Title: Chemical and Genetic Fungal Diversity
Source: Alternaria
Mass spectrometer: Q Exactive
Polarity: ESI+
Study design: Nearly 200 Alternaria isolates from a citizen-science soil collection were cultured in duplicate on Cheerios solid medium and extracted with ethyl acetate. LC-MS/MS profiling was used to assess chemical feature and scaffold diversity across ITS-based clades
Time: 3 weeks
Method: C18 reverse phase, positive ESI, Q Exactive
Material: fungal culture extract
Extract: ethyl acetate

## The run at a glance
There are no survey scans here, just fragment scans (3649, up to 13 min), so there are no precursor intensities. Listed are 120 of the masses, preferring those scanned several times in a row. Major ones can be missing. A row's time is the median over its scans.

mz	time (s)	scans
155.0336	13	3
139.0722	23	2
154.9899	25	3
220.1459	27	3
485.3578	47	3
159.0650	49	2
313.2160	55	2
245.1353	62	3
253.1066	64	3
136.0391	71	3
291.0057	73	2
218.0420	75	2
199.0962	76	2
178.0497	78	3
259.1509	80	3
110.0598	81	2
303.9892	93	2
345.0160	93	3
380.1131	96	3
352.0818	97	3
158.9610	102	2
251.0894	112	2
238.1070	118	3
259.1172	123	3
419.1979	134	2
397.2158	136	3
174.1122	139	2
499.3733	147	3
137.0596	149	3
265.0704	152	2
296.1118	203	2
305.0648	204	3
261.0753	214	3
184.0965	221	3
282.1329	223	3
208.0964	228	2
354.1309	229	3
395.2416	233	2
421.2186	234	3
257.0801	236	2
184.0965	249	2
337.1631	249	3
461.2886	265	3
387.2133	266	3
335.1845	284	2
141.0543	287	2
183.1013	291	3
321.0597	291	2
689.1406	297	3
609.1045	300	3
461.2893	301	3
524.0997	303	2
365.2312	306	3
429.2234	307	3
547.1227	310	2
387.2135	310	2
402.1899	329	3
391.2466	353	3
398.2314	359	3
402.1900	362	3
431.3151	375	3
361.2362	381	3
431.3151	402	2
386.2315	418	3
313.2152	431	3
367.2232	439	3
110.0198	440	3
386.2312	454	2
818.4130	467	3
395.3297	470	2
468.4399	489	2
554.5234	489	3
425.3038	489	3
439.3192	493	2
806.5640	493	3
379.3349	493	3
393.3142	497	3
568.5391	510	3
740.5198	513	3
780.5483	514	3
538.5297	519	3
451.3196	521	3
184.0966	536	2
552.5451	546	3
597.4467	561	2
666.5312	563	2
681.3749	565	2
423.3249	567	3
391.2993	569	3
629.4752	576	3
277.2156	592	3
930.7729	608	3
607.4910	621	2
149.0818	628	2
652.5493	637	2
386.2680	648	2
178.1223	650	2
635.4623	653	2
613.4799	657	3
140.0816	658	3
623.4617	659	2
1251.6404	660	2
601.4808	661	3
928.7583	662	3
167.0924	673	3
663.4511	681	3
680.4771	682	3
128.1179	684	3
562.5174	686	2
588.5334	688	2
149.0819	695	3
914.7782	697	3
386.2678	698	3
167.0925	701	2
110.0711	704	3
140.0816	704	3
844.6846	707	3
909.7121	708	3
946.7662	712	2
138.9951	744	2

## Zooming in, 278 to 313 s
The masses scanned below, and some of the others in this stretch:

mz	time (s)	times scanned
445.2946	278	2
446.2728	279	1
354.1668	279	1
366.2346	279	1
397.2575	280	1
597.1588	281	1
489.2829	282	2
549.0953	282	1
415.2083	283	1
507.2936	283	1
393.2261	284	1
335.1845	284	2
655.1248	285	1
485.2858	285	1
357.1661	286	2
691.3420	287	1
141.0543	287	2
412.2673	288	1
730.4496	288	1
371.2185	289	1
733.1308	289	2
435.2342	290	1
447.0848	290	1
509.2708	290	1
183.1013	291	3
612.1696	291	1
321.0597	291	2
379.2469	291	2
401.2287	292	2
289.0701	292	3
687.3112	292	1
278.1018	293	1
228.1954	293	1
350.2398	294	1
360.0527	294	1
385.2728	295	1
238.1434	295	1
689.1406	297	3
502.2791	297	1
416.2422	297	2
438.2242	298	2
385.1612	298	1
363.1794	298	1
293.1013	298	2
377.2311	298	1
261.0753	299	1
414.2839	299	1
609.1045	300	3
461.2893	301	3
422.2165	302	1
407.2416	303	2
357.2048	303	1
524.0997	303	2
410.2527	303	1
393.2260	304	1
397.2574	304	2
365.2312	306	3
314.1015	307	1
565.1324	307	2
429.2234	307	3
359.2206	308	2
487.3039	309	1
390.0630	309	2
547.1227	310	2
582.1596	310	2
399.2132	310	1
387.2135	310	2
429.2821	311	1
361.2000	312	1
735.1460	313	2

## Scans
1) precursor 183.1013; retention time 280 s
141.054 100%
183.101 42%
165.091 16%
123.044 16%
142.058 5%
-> Composition C10H15O3+; not identified further. Confidence 1.00.
Peaks:
- 123.044: C7H7O2+ loss of C3H8O
- 141.054: C7H9O3+ loss of C3H6
- 165.091: C10H13O2+ loss of H2O
- 183.101: precursor

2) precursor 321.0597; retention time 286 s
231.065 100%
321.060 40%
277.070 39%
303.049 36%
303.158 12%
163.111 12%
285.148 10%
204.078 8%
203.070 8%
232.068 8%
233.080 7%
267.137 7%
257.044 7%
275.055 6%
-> [M+H]+ of C15H12O8; a weak lead is alternarian acid, COc1cc(O)c(C(=O)O)c(-c2c(C)cc(C(=O)O)oc2=O)c1 or something close to it. Confidence 0.55.
Chance of each structure for C15H12O8 [M+H]+:
- alternarian acid, COc1cc(O)c(C(=O)O)c(-c2c(C)cc(C(=O)O)oc2=O)c1, p=0.10
- Alternatain B, COc1cc(O)c(C(=O)O)c(-c2cc(=O)oc(C(=O)O)c2C)c1, p=0.05
- none of these, p=0.85
Peaks:
- 203.070: C12H11O3+
- 231.065: C13H11O4+ loss of C2H2O4
- 233.080: C13H13O4+ loss of C2O4
- 257.044: C14H9O5+ loss of CH2O2 + H2O
- 275.055: C14H11O6+ loss of CH2O2
- 277.070: C14H13O6+ loss of CO2
- 303.049: C15H11O7+ loss of H2O
- 321.060: precursor

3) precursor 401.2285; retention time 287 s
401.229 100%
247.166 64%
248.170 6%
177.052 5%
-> Ion C22H34NaO5+, likely [M+Na]+ of C22H34O5; structure open. Confidence 1.00. Likely class: Prenol lipids.
Chance of each structure for C22H34O5 [M+Na]+:
- Tricycloalternarene 7b, COC1CCC2=C(CC3C(C(C)CCC(O)C(C)(C)O)=CCC3(C)O2)C1=O, p=0.09
- Tricycloalternarene 7a, COC1CCC(=O)C2=C1OC1(C)CC=C(C(C)CCC(O)C(C)(C)O)C1C2, p=0.07
- none of these, p=0.84
Peaks:
- 177.052: C8H10NaO3+
- 247.166: C14H24NaO2+
- 401.229: precursor

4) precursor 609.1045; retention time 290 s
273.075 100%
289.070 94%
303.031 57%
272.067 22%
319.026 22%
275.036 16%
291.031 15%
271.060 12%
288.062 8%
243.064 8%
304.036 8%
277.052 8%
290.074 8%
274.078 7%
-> Ion C30H25O12S+, likely [M+H]+ of C30H24O12S; structure open. Confidence 0.75.
Peaks:
- 243.064: C14H11O4+
- 271.060: C15H11O5+
- 272.067: C15H12O5+•
- 273.075: C15H13O5+
- 275.036: C14H11O4S+
- 277.052: C14H13O4S+
- 289.070: C15H13O6+
- 291.031: C14H11O5S+
- 303.031: C15H11O5S+
- 319.026: C15H11O6S+

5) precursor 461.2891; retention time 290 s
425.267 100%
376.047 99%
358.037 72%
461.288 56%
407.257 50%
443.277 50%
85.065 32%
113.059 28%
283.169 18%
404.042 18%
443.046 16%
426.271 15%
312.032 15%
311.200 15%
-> Ion C27H41O6+, likely [M+H]+ of C27H40O6; structure open. Confidence 0.76.
Peaks:
- 85.065: C5H9O+
- 113.059: C6H9O2+
- 283.169: C19H23O2+
- 311.200: C21H27O2+
- 407.257: C27H35O3+ loss of 3 H2O
- 425.267: C27H37O4+ loss of 2 H2O
- 443.277: C27H39O5+ loss of H2O
- 461.288: precursor

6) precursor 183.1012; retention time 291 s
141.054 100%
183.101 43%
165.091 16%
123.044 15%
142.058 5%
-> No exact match. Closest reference: 2-Methyl-5-(prop-1-en-2-yl)cyclohex-3-enone, C=C(C)C1C=CC(C)C(=O)C1 ([M+H]+ 151.1117), shifted by +31.9898 (+O2). Formula C10H14O3, [M+H]+. Most simply two more oxygens, position undetermined. The scaffold is a hypothesis.
Peaks:
- 123.044: C7H7O2+ loss of C3H8O
- 141.054: C7H9O3+ loss of C3H6
- 165.091: C10H13O2+ loss of H2O
- 183.101: precursor

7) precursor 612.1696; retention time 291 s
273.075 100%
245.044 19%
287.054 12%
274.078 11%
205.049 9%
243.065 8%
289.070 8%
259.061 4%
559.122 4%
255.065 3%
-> Ion C30H30NO13+, likely [M+NH4]+ of C30H26O13; structure open. Confidence 0.80.
Peaks:
- 205.049: C11H9O4+
- 243.065: C14H11O4+
- 245.044: C13H9O5+
- 273.075: C15H13O5+
- 287.054: C15H11O6+
- 289.070: C15H13O6+
- 559.122: C30H23O11+ loss of 2 H2O + NH3

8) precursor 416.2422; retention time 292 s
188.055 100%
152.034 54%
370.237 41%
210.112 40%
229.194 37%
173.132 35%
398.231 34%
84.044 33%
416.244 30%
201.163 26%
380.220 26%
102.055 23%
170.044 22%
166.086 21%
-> Ion C24H34NO5+, likely [M+H]+ of C24H33NO5; structure open. Confidence 0.99.
Peaks:
- 84.044: C4H6NO+
- 102.055: C4H8NO2+
- 152.034: C7H6NO3+
- 166.086: C9H12NO2+
- 170.044: C7H8NO4+
- 173.132: C13H17+
- 188.055: C7H10NO5+
- 201.163: C15H21+
- 210.112: C11H16NO3+
- 229.194: C17H25+
- 370.237: C23H32NO3+ loss of CH2O2
- 380.220: C24H30NO3+ loss of 2 H2O
- 398.231: C24H32NO4+ loss of H2O
- 416.244: precursor

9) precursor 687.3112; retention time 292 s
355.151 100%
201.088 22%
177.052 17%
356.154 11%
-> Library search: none. Ranked ion formulas (unconfirmed): C38H48NaO10+ 0.18.

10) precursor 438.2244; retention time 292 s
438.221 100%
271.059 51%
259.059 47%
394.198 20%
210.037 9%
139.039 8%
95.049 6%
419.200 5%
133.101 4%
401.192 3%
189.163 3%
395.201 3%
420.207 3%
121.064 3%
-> Appears at about the same time as scan 8, and together they fit one molecule, C24H33NO5, as [M+H]+ there and [M+Na]+ here. From this scan alone: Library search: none. No formula scored well. Fragments with one fitting formula: 139.039 C7H7O3+, 133.101 C10H13+, 121.064 C8H9O+, 95.049 C6H7O+.

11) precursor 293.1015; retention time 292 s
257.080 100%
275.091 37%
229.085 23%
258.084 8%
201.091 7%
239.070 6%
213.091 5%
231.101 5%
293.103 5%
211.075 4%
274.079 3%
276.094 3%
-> [M+H]+, C15H16O6, COc1cc(O)c2c(c1)C1=CC(O)C(O)CC1(C)OC2=O, Altenuene [level 2]. Compound class: Organoheterocyclic compounds > Benzopyrans.
Peaks:
- 213.091: C14H13O2+ loss of CH4O4
- 229.085: C14H13O3+ loss of CH2O2 + H2O
- 231.101: C14H15O3+ loss of CH2O3
- 239.070: C15H11O3+ loss of 3 H2O
- 257.080: C15H13O4+ loss of 2 H2O
- 275.091: C15H15O5+ loss of H2O
- 293.103: precursor

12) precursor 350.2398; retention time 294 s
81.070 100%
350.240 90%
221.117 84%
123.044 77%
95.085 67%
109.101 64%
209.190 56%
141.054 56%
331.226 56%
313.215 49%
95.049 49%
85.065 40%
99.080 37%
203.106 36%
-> Composition C21H33O4+; not identified further. What was isolated is the M+1 isotope of that ion. Confidence 0.98.

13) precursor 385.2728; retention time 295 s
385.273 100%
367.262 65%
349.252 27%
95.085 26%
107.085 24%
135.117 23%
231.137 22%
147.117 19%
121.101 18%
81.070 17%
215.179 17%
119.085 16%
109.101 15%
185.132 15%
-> Composition C25H37O3+; not identified further. Confidence 1.00.
Peaks:
- 81.070: C6H9+
- 95.085: C7H11+
- 107.085: C8H11+
- 109.101: C8H13+
- 119.085: C9H11+
- 135.117: C10H15+
- 147.117: C11H15+
- 185.132: C14H17+
- 215.179: C16H23+
- 231.137: C15H19O2+
- 349.252: C25H33O+ loss of 2 H2O
- 367.262: C25H35O2+ loss of H2O
- 385.273: precursor

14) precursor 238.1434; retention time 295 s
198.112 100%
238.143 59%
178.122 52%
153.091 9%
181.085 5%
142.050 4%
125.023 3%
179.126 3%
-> Composition C13H20NO3+; not identified further. Confidence 1.00.
Peaks:
- 153.091: C9H13O2+ loss of C4H7NO
- 178.122: C11H16NO+ loss of C2H4O2
- 181.085: C10H13O3+ loss of C3H7N
- 198.112: C10H16NO3+ loss of C3H4
- 238.143: precursor

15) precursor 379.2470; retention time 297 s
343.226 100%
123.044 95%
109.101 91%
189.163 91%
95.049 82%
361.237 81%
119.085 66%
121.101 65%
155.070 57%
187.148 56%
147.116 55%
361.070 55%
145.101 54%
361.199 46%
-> Elutes with scan 3, and together they fit one molecule, C22H34O5, as [M+Na]+ there and [M+H]+ here. So this ion is probably C22H35O5+.
Peaks:
- 95.049: C6H7O+
- 109.101: C8H13+
- 119.085: C9H11+
- 123.044: C7H7O2+
- 145.101: C11H13+
- 147.116: C11H15+
- 155.070: C8H11O3+
- 187.148: C14H19+
- 189.163: C14H21+
- 343.226: C22H31O3+ loss of 2 H2O
- 361.237: C22H33O4+ loss of H2O

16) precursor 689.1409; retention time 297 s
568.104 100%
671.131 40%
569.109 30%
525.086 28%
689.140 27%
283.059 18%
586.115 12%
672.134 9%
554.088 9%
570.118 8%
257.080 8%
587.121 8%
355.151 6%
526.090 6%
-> Ion formula probably C34H29N2O12S+. Confidence 0.56.
Peaks:
- 355.151: C25H23S+
- 525.086: C29H19NO7S+•
- 554.088: C30H20NO8S+
- 568.104: C31H22NO8S+
- 586.115: C31H24NO9S+
- 671.131: C34H27N2O11S+ loss of H2O
- 689.140: precursor

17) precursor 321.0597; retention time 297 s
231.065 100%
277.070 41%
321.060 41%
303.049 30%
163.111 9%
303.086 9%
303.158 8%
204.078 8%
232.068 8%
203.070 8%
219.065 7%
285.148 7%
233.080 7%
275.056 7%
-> [M+H]+ of C15H12O8; a weak lead is alternarian acid, COc1cc(O)c(C(=O)O)c(-c2c(C)cc(C(=O)O)oc2=O)c1 or something close to it. Confidence 0.54.
Chance of each structure for C15H12O8 [M+H]+:
- alternarian acid, COc1cc(O)c(C(=O)O)c(-c2c(C)cc(C(=O)O)oc2=O)c1, p=0.10
- Alternatain B, COc1cc(O)c(C(=O)O)c(-c2cc(=O)oc(C(=O)O)c2C)c1, p=0.05
- none of these, p=0.85
Peaks:
- 203.070: C12H11O3+
- 219.065: C12H11O4+
- 231.065: C13H11O4+ loss of C2H2O4
- 233.080: C13H13O4+ loss of C2O4
- 277.070: C14H13O6+ loss of CO2
- 303.049: C15H11O7+ loss of H2O
- 321.060: precursor

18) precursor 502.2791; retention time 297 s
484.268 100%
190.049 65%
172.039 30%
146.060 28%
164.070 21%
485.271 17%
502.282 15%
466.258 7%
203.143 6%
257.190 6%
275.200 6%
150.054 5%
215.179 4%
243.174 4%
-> Composition C28H40NO7+; not identified further. Confidence 0.97.
Peaks:
- 146.060: C9H8NO+
- 150.054: C8H8NO2+
- 164.070: C9H10NO2+
- 172.039: C10H6NO2+
- 190.049: C10H8NO3+
- 203.143: C14H19O+
- 215.179: C16H23+
- 243.174: C17H23O+
- 257.190: C18H25O+
- 275.200: C18H27O2+
- 466.258: C28H36NO5+ loss of 2 H2O
- 484.268: C28H38NO6+ loss of H2O
- 502.282: precursor

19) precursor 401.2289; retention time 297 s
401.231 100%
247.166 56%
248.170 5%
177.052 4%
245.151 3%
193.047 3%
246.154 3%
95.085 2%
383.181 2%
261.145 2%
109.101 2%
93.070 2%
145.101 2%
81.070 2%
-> Ion C22H34NaO5+, likely [M+Na]+ of C22H34O5; structure open. Confidence 0.92.
Peaks:
- 177.052: C8H10NaO3+
- 193.047: C8H10NaO4+
- 245.151: C14H22NaO2+
- 247.166: C14H24NaO2+
- 401.231: precursor

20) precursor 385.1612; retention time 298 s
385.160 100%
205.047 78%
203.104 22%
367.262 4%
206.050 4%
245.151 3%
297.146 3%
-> Ion C20H26NaO6+, likely [M+Na]+ of C20H26O6; structure open. Confidence 0.97.
Peaks:
- 203.104: C11H16NaO2+
- 205.047: C9H10NaO4+
- 245.151: C14H22NaO2+
- 297.146: C17H22NaO3+ loss of C3H4O3
- 385.160: precursor

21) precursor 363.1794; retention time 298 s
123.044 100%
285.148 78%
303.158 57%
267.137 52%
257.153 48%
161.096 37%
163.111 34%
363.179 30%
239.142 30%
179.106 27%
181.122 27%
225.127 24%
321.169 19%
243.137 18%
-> Appears at about the same time as scan 20, and together they fit one molecule, C20H26O6, as [M+Na]+ there and [M+H]+ here. That would make the ion C20H27O6+.
Peaks:
- 123.044: C7H7O2+
- 161.096: C11H13O+
- 163.111: C11H15O+
- 179.106: C11H15O2+
- 181.122: C11H17O2+
- 225.127: C16H17O+
- 239.142: C17H19O+
- 243.137: C16H19O2+
- 257.153: C17H21O2+
- 267.137: C18H19O2+
- 285.148: C18H21O3+ loss of C2H6O3
- 303.158: C18H23O4+ loss of C2H4O2
- 321.169: C18H25O5+ loss of C2H2O
- 363.179: precursor

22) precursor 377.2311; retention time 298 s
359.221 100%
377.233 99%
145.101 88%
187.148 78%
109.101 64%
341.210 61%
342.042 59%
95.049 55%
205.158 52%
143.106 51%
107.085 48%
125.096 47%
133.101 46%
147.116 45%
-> Composition C22H33O5+; not identified further. Confidence 1.00. Likely class: Prenol lipids.
Peaks:
- 95.049: C6H7O+
- 107.085: C8H11+
- 109.101: C8H13+
- 125.096: C8H13O+
- 133.101: C10H13+
- 143.106: C8H15O2+
- 145.101: C11H13+
- 147.116: C11H15+
- 187.148: C14H19+
- 205.158: C14H21O+
- 341.210: C22H29O3+ loss of 2 H2O
- 359.221: C22H31O4+ loss of H2O
- 377.233: precursor

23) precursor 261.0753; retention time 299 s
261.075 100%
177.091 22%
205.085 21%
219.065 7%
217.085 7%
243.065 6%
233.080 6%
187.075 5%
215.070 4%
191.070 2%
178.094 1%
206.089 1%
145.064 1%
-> Composition C14H13O5+; not identified further. Confidence 0.99.
Peaks:
- 177.091: C11H13O2+ loss of C3O3
- 187.075: C12H11O2+ loss of C2H2O3
- 191.070: C11H11O3+ loss of C3H2O2
- 205.085: C12H13O3+ loss of C2O2
- 215.070: C13H11O3+ loss of CH2O2
- 217.085: C13H13O3+ loss of CO2
- 219.065: C12H11O4+ loss of C2H2O
- 233.080: C13H13O4+ loss of CO
- 243.065: C14H11O4+ loss of H2O
- 261.075: precursor

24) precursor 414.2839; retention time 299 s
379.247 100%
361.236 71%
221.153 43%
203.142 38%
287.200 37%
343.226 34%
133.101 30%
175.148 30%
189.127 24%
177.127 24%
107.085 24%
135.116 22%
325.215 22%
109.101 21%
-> Ion C22H40NO6+, likely [M+NH4]+ of C22H36O6; structure open. Confidence 0.95.
Peaks:
- 107.085: C8H11+
- 109.101: C8H13+
- 133.101: C10H13+
- 135.116: C10H15+
- 175.148: C13H19+
- 177.127: C12H17O+
- 189.127: C13H17O+
- 203.142: C14H19O+
- 221.153: C14H21O2+
- 287.200: C19H27O2+
- 325.215: C22H29O2+
- 343.226: C22H31O3+
- 361.236: C22H33O4+ loss of 2 H2O + NH3
- 379.247: C22H35O5+ loss of H2O + NH3

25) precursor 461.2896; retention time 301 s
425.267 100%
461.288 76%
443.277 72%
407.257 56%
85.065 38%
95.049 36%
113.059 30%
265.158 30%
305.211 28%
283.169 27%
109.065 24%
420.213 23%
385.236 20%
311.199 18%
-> Composition C27H41O6+; not identified further. Confidence 1.00.
Peaks:
- 85.065: C5H9O+
- 95.049: C6H7O+
- 109.065: C7H9O+
- 113.059: C6H9O2+
- 283.169: C19H23O2+
- 305.211: C19H29O3+
- 311.199: C21H27O2+
- 385.236: C24H33O4+ loss of C3H8O2
- 407.257: C27H35O3+ loss of 3 H2O
- 425.267: C27H37O4+ loss of 2 H2O
- 443.277: C27H39O5+ loss of H2O
- 461.288: precursor

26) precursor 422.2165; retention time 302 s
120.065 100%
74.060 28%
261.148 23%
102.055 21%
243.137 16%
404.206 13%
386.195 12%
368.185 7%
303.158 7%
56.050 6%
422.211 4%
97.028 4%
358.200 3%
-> Ion C22H32NO7+, likely [M+H]+ of C22H31NO7; structure open. Confidence 0.89. Likely class: Carboxylic acids and derivatives.
Peaks:
- 56.050: C3H6N+
- 74.060: C3H8NO+
- 102.055: C4H8NO2+
- 120.065: C4H10NO3+
- 243.137: C16H19O2+
- 261.148: C16H21O3+
- 303.158: C18H23O4+
- 368.185: C22H26NO4+ loss of 3 H2O
- 386.195: C22H28NO5+ loss of 2 H2O
- 404.206: C22H30NO6+ loss of H2O
- 422.211: precursor

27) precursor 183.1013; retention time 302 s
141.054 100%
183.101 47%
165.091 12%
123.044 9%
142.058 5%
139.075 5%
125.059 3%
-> Level 3: related to the [M+H]+ ion of 2-Methyl-5-(prop-1-en-2-yl)cyclohex-3-enone, C=C(C)C1C=CC(C)C(=O)C1, with +O2 (+31.9898 Da). So [M+H]+ of C10H14O3. Suggests two more oxygens. The link is tentative.
Peaks:
- 123.044: C7H7O2+ loss of C3H8O
- 125.059: C7H9O2+ loss of C3H6O
- 139.075: C8H11O2+ loss of C2H4O
- 141.054: C7H9O3+ loss of C3H6
- 165.091: C10H13O2+ loss of H2O
- 183.101: precursor

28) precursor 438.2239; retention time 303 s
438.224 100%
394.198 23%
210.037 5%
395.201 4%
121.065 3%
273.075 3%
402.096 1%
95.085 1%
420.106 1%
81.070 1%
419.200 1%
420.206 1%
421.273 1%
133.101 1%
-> Appears at about the same time as scan 8, and the two masses fit one molecule, C24H33NO5, as [M+H]+ there and [M+Na]+ here. The ion is then C24H33NNaO5+.
Peaks:
- 95.085: C7H11+
- 121.065: C8H9O+
- 210.037: C7H9NNaO5+
- 273.075: C15H13O5+
- 394.198: C22H29NNaO4+ loss of C2H4O
- 438.224: precursor

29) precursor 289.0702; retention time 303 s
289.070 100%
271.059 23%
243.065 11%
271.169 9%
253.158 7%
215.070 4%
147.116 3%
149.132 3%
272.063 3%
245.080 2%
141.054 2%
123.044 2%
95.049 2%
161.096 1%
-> Composition C15H13O6+; not identified further. Confidence 1.00.
Peaks:
- 95.049: C6H7O+
- 123.044: C7H7O2+
- 141.054: C7H9O3+
- 215.070: C13H11O3+ loss of C2H2O3
- 243.065: C14H11O4+ loss of CH2O2
- 245.080: C14H13O4+ loss of CO2
- 271.059: C15H11O5+ loss of H2O
- 289.070: precursor

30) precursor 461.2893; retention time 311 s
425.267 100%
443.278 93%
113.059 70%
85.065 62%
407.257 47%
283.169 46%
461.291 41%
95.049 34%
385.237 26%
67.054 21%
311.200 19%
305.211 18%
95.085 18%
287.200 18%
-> Composition C27H41O6+; not identified further. Confidence 1.00.
Peaks:
- 67.054: C5H7+
- 85.065: C5H9O+
- 95.049: C6H7O+
- 95.085: C7H11+
- 113.059: C6H9O2+
- 283.169: C19H23O2+
- 287.200: C19H27O2+
- 305.211: C19H29O3+
- 311.200: C21H27O2+
- 385.237: C24H33O4+ loss of C3H8O2
- 407.257: C27H35O3+ loss of 3 H2O
- 425.267: C27H37O4+ loss of 2 H2O
- 443.278: C27H39O5+ loss of H2O
- 461.291: precursor

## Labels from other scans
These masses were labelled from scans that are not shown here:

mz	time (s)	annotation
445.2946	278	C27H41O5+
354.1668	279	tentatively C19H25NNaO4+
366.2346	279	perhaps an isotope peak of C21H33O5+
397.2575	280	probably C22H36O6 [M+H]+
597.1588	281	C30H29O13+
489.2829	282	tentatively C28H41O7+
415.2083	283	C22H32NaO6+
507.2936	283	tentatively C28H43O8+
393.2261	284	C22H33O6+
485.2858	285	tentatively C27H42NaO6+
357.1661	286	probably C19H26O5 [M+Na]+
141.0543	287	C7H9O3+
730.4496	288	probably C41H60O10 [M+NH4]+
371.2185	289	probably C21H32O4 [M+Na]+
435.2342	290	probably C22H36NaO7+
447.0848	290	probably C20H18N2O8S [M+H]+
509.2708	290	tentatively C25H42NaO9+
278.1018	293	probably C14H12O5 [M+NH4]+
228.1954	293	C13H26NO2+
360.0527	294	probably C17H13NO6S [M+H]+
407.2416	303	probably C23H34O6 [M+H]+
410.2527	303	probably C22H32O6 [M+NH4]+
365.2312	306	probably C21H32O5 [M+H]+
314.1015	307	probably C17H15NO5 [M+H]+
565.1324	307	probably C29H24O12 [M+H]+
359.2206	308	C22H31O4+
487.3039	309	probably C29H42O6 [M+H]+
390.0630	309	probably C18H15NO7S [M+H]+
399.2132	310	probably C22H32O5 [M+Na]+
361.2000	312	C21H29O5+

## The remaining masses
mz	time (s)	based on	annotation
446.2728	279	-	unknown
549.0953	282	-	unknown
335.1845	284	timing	probably [M+H]+ of the molecule that gives 357.1661 (C19H26O5)
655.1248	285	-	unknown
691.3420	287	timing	probably [2M+Na]+ of the molecule that gives 357.1661 (C19H26O5)
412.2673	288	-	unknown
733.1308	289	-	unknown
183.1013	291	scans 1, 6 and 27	probably C10H14O3 [M+H]+
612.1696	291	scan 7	probably C30H26O13 [M+NH4]+
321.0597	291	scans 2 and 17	tentatively alternarian acid or an isomer, C15H12O8 [M+H]+
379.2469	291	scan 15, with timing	probably [M+H]+ of the molecule that gives 401.2287 (C22H34O5)
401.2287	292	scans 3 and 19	probably C22H34O5 [M+Na]+
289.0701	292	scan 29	C15H13O6+
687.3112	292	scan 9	unknown
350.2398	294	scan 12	perhaps an isotope peak of C21H33O4+
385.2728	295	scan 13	C25H37O3+
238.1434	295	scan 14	C13H20NO3+
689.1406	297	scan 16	tentatively C34H29N2O12S+
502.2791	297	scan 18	C28H40NO7+
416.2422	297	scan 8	probably C24H33NO5 [M+H]+
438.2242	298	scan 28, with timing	probably [M+Na]+ of the molecule that gives 416.2422 (C24H33NO5)
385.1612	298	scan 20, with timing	probably [M+Na]+ of the molecule that gives 363.1794 (C20H26O6)
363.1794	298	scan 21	probably C20H26O6 [M+H]+
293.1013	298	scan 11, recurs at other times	putatively Altenuene, C15H16O6 [M+H]+ (perhaps background, or a peak's tail)
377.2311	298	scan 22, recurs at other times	C22H33O5+ (perhaps background, or a peak's tail)
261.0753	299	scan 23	C14H13O5+
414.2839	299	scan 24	probably C22H36O6 [M+NH4]+
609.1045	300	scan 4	probably C30H24O12S [M+H]+
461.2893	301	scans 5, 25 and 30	probably C27H40O6 [M+H]+
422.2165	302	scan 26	probably C22H31NO7 [M+H]+
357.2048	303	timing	probably [M+H-2H2O]+ of the molecule that gives 410.2527 (C22H32O6)
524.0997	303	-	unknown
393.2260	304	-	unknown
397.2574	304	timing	probably [M+H]+ of the molecule that gives 414.2839 (C22H36O6)
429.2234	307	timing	probably [M+Na]+ of the molecule that gives 407.2416 (C23H34O6)
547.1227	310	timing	probably [M+H-H2O]+ of the molecule that gives 565.1324 (C29H24O12)
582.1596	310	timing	probably [M+NH4]+ of the molecule that gives 565.1324 (C29H24O12)
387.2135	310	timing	probably [M+Na]+ of the molecule that gives 365.2312 (C21H32O5)
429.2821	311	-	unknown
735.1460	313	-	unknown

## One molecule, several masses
- At 286 s, 3 masses probably come from one molecule, C19H26O5: 357.1661 [M+Na]+, 335.1845 [M+H]+ and 691.3420 [2M+Na]+.
- At 292 s, 2 masses probably come from one molecule, C22H34O5: 401.2287 [M+Na]+ and 379.2469 [M+H]+.
- At 297 s, 2 masses probably come from one molecule, C24H33NO5: 416.2422 [M+H]+ and 438.2242 [M+Na]+.
- At 298 s, 2 masses probably come from one molecule, C20H26O6: 363.1794 [M+H]+ and 385.1612 [M+Na]+.
- At 299 s, 2 masses probably come from one molecule, C22H36O6: 414.2839 [M+NH4]+ and 397.2574 [M+H]+.
- At 303 s, 2 masses probably come from one molecule, C23H34O6: 407.2416 [M+H]+ and 429.2234 [M+Na]+.
- At 303 s, 2 masses probably come from one molecule, C22H32O6: 410.2527 [M+NH4]+ and 357.2048 [M+H-2H2O]+.
- At 306 s, 2 masses probably come from one molecule, C21H32O5: 365.2312 [M+H]+ and 387.2135 [M+Na]+.
- At 307 s, 3 masses probably come from one molecule, C29H24O12: 565.1324 [M+H]+, 582.1596 [M+NH4]+ and 547.1227 [M+H-H2O]+.